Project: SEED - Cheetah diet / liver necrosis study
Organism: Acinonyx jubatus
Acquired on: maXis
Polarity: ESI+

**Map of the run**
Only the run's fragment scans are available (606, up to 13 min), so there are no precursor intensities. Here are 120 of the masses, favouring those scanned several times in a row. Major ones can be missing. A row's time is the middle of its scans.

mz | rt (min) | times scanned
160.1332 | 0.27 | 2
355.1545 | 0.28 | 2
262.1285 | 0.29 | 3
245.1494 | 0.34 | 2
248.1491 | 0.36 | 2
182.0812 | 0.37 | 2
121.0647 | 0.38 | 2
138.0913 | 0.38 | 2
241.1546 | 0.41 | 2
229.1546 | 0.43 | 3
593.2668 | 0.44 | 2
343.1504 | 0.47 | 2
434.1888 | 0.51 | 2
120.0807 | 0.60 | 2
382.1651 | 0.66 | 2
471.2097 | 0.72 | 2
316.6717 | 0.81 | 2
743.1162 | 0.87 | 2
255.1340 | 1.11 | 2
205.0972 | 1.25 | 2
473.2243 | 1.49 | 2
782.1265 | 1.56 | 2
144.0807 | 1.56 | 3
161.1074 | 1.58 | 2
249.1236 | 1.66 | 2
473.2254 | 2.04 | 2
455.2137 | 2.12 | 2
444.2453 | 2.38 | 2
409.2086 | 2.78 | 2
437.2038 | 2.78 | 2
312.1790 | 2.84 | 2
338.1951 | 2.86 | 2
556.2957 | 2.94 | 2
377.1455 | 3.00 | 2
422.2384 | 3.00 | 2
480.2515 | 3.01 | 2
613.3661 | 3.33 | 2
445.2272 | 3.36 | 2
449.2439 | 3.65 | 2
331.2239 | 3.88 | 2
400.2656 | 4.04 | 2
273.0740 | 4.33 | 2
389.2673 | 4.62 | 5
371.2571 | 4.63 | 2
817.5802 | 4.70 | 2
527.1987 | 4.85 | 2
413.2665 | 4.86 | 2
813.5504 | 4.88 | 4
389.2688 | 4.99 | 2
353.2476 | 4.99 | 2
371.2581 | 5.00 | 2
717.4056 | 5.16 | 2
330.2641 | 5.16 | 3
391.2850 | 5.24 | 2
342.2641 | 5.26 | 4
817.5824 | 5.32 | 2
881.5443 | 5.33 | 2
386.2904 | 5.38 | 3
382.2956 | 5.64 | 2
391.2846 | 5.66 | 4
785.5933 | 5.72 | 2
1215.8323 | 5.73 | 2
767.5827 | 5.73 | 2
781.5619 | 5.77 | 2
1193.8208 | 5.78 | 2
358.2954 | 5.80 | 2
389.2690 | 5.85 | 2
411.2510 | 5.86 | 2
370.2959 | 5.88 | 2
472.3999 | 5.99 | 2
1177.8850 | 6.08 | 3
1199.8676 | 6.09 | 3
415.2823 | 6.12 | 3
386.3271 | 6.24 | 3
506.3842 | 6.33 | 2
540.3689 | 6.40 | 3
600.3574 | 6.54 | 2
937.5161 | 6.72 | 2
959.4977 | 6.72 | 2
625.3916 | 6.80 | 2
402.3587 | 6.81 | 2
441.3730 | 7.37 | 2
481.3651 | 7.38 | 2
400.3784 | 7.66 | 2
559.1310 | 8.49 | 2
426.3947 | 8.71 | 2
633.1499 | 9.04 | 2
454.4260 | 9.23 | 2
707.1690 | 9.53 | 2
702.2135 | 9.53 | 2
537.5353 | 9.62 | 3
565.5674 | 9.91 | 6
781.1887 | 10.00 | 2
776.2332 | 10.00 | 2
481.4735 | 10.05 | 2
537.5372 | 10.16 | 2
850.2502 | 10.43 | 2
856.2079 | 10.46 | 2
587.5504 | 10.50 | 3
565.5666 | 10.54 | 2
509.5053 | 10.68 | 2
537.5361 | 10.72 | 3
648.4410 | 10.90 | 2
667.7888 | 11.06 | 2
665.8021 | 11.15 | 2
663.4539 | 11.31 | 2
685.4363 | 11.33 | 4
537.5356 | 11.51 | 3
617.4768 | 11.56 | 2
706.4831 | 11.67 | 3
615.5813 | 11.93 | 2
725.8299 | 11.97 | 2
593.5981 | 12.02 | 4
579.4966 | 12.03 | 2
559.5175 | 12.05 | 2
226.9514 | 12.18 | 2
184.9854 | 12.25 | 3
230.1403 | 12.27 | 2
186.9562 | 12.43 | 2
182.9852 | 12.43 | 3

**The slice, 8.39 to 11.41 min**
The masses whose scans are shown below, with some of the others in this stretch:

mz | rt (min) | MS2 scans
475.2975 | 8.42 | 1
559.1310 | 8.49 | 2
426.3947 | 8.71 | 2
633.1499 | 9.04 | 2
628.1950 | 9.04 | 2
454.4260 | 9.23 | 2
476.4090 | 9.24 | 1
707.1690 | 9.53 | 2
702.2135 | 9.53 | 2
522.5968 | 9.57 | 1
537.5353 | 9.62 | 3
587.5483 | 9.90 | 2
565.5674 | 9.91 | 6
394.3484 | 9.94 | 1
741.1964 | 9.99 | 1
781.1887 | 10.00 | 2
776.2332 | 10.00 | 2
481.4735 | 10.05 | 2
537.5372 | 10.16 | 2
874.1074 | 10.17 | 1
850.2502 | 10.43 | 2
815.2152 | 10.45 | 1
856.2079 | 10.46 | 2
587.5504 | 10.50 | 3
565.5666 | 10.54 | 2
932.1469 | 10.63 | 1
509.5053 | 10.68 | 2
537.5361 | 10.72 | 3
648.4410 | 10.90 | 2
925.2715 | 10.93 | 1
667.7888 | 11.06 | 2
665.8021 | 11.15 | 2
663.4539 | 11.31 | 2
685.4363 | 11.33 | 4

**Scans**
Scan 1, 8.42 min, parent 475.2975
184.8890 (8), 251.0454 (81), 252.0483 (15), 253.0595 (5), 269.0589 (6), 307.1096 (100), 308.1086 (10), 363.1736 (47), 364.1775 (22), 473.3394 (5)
C28H44O4P+; most likely C28H43O4P as [M+H]+. No structure assigned.

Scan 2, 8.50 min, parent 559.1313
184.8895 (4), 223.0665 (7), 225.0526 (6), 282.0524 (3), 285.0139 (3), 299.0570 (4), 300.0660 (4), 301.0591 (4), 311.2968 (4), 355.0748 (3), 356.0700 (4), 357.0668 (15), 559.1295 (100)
Reads as siloxane background ion. This scan alone may not settle the call.

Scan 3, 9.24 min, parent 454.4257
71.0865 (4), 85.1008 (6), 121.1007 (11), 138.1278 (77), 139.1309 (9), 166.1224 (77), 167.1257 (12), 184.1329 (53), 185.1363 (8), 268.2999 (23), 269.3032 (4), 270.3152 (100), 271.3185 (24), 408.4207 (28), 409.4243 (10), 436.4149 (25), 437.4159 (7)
[M+H]+ of C28H55NO3; a weak lead is 10-(octadecylamino)-10-oxodecanoic acid, CCCCCCCCCCCCCCCCCCNC(=O)CCCCCCCCC(=O)O or something close to it. Class: Fatty Acyls.
Annotated peaks: 85.1008 C6H13+; 121.1007 C9H13+; 138.1278 C9H16N+; 166.1224 C10H16NO+; 184.1329 C10H18NO2+; 268.2999 C18H38N+; 270.3152 C18H40N+; 408.4207 C27H54NO+ (loss of CH2O2); 436.4149 C28H54NO2+ (loss of H2O)

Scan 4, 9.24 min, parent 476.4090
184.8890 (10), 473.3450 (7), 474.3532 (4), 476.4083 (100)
Comes out with scan 3, and the two masses fit one molecule, C28H55NO3, as [M+H]+ there and [M+Na]+ here. That would make the ion C28H55NNaO3+.

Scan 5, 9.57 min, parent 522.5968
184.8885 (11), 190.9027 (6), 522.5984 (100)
The ion is C36H76N+. This scan alone may not settle the call.

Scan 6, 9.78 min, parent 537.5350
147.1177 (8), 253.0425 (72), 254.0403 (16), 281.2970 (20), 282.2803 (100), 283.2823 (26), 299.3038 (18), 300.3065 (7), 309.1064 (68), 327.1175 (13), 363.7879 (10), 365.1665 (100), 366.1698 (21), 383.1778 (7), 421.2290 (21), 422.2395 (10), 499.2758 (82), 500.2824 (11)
[M+H]+ of C34H68N2O2; probably N-[2-(hexadecanoylamino)ethyl]hexadecanamide, CCCCCCCCCCCCCCCC(=O)NCCNC(=O)CCCCCCCCCCCCCCC or a near isomer. Much of the strong signal is not assigned to this ion.

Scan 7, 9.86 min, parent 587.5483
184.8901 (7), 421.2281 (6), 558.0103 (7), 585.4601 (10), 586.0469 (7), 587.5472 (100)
The ion is C36H72N2NaO2+. Another ion of the same compound would help confirm this.

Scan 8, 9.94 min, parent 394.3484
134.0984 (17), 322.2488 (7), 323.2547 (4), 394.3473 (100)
The ion is C28H44N+. This scan alone may not settle the call.

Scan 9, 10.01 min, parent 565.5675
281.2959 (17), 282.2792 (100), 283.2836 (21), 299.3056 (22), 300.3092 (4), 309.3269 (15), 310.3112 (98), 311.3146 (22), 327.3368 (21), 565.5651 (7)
[M+H]+ of C36H72N2O2; probably N-[2-(hexadecanoylamino)ethyl]octadecanamide, CCCCCCCCCCCCCCCCCC(=O)NCCNC(=O)CCCCCCCCCCCCCCC or a near isomer.
Annotated peaks: 281.2959 C18H37N2+; 282.2792 C18H36NO+; 299.3056 C18H39N2O+; 309.3269 C20H41N2+; 310.3112 C20H40NO+; 327.3368 C20H43N2O+; 565.5651 C36H73N2O2+ precursor

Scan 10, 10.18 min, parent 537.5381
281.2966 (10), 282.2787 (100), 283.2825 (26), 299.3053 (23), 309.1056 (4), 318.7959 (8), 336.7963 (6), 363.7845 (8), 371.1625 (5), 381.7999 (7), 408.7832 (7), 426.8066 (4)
[M+H]+ of C34H68N2O2; a weak lead is N-[2-(hexadecanoylamino)ethyl]hexadecanamide, CCCCCCCCCCCCCCCC(=O)NCCNC(=O)CCCCCCCCCCCCCCC or something close to it. Class: Fatty Acyls.
Annotated peaks: 282.2787 C18H36NO+; 299.3053 C18H39N2O+

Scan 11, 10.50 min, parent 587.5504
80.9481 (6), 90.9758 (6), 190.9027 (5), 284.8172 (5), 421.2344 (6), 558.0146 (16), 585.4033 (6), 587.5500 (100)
Reads as inorganic or metal-containing ion. This scan alone may not settle the call.

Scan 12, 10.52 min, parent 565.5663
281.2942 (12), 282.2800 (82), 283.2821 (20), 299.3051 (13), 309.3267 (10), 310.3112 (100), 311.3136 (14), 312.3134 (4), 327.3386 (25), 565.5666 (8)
[M+H]+ of C36H72N2O2; probably N-[2-(hexadecanoylamino)ethyl]octadecanamide, CCCCCCCCCCCCCCCCCC(=O)NCCNC(=O)CCCCCCCCCCCCCCC or a near isomer. Class: Fatty Acyls.
Annotated peaks: 281.2942 C18H37N2+; 282.2800 C18H36NO+; 299.3051 C18H39N2O+; 309.3267 C20H41N2+; 310.3112 C20H40NO+; 565.5666 C36H73N2O2+ precursor

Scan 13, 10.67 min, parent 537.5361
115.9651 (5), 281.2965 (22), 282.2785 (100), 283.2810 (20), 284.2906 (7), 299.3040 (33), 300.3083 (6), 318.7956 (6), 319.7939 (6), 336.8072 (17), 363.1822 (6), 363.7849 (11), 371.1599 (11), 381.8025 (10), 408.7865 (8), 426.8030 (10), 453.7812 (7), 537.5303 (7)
[M+H]+ of C34H68N2O2; a weak lead is N-[2-(hexadecanoylamino)ethyl]hexadecanamide, CCCCCCCCCCCCCCCC(=O)NCCNC(=O)CCCCCCCCCCCCCCC or something close to it.

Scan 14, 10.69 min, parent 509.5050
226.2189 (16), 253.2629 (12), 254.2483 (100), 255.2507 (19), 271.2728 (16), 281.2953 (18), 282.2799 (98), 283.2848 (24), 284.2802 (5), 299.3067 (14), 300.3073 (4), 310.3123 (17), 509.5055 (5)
[M+H]+ of C32H64N2O2; a weak lead is N-[2-(tetradecanoylamino)ethyl]hexadecanamide, CCCCCCCCCCCCCCCC(=O)NCCNC(=O)CCCCCCCCCCCCC or something close to it. Class: Fatty Acyls.
Annotated peaks: 253.2629 C16H33N2+; 254.2483 C16H32NO+; 281.2953 C18H37N2+; 282.2799 C18H36NO+; 299.3067 C18H39N2O+; 509.5055 C32H65N2O2+ precursor

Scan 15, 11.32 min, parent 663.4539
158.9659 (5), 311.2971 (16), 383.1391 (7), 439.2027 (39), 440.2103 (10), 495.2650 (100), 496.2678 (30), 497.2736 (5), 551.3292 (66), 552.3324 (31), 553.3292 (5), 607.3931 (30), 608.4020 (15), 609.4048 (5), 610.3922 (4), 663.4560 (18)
Putatively Tris(2,4-di-tert-butylphenyl)phosphate (C42H63O4P, [M+H]+): CC(C)(C)c1cc(C(C)(C)C)ccc1OP(=O)(Oc1ccc(C(C)(C)C)cc1C(C)(C)C)Oc1ccc(C(C)(C)C)cc1C(C)(C)C A positional isomer or stereoisomer could give the same spectrum.
Annotated peaks: 383.1391 C22H24O4P+; 439.2027 C26H32O4P+; 495.2650 C30H40O4P+; 551.3292 C34H48O4P+; 607.3931 C38H56O4P+ (loss of C4H8); 663.4560 C42H64O4P+ precursor

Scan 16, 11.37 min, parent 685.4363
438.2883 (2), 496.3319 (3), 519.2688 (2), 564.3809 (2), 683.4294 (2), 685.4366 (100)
Appears at about the same time as scan 15, and the two masses fit one molecule, C42H63O4P, as [M+H]+ there and [M+Na]+ here. The ion is then C42H63NaO4P+.

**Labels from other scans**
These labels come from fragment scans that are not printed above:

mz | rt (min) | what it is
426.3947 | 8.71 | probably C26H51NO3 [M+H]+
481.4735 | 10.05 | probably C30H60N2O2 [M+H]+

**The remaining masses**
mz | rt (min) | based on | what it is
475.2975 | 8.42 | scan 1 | probably C28H43O4P [M+H]+
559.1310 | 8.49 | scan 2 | probably a siloxane background ion
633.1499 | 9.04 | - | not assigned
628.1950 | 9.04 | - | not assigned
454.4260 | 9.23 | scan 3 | tentatively 10-(octadecylamino)-10-oxodecanoic acid or an isomer, C28H55NO3 [M+H]+, usually a lab contaminant
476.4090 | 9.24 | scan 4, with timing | probably [M+Na]+ of the molecule that gives 454.4260 (tentatively 10-(octadecylamino)-10-oxodecanoic acid or an isomer), usually a lab contaminant
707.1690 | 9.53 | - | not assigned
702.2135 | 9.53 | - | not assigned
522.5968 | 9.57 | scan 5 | probably C36H76N+
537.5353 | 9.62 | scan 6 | likely N-[2-(hexadecanoylamino)ethyl]hexadecanamide or an isomer, C34H68N2O2 [M+H]+ (the spectrum may be mixed), usually a lab contaminant
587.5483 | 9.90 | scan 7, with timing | probably [M+Na]+ of the molecule that gives 565.5674 (likely N-[2-(hexadecanoylamino)ethyl]octadecanamide or an isomer), usually a lab contaminant
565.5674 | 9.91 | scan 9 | likely N-[2-(hexadecanoylamino)ethyl]octadecanamide or an isomer, C36H72N2O2 [M+H]+, usually a lab contaminant
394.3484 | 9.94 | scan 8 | probably C28H44N+
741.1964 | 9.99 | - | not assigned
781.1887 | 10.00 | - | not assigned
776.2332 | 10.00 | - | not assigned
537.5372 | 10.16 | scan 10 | tentatively N-[2-(hexadecanoylamino)ethyl]hexadecanamide or an isomer, C34H68N2O2 [M+H]+, usually a lab contaminant
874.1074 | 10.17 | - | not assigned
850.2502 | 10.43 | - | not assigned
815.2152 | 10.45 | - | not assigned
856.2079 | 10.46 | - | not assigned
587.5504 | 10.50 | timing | probably [M+Na]+ of the molecule that gives 565.5666 (likely N-[2-(hexadecanoylamino)ethyl]octadecanamide or an isomer), usually a lab contaminant
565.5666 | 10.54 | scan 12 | likely N-[2-(hexadecanoylamino)ethyl]octadecanamide or an isomer, C36H72N2O2 [M+H]+, usually a lab contaminant
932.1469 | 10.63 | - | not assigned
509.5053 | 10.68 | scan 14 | tentatively N-[2-(tetradecanoylamino)ethyl]hexadecanamide or an isomer, C32H64N2O2 [M+H]+, usually a lab contaminant
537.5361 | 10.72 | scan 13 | tentatively N-[2-(hexadecanoylamino)ethyl]hexadecanamide or an isomer, C34H68N2O2 [M+H]+, usually a lab contaminant
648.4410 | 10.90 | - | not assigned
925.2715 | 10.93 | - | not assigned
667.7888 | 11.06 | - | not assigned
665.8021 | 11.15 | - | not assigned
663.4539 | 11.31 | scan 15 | putatively Tris(2,4-di-tert-butylphenyl)phosphate, C42H63O4P [M+H]+, usually a lab contaminant
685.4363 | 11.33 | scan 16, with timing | probably [M+Na]+ of the molecule that gives 663.4539 (putatively Tris(2,4-di-tert-butylphenyl)phosphate), usually a lab contaminant

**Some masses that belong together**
- At 9.23 min, 2 masses probably come from one molecule, tentatively 10-(octadecylamino)-10-oxodecanoic acid or an isomer (C28H55NO3), usually a lab contaminant: 454.4260 [M+H]+ and 476.4090 [M+Na]+.
- At 9.91 min, 2 masses probably come from one molecule, likely N-[2-(hexadecanoylamino)ethyl]octadecanamide or an isomer (C36H72N2O2), usually a lab contaminant: 565.5674 [M+H]+ and 587.5483 [M+Na]+.
- At 10.54 min, 2 masses probably come from one molecule, likely N-[2-(hexadecanoylamino)ethyl]octadecanamide or an isomer (C36H72N2O2), usually a lab contaminant: 565.5666 [M+H]+ and 587.5504 [M+Na]+.
- At 11.31 min, 2 masses probably come from one molecule, putatively Tris(2,4-di-tert-butylphenyl)phosphate (C42H63O4P), usually a lab contaminant: 663.4539 [M+H]+ and 685.4363 [M+Na]+.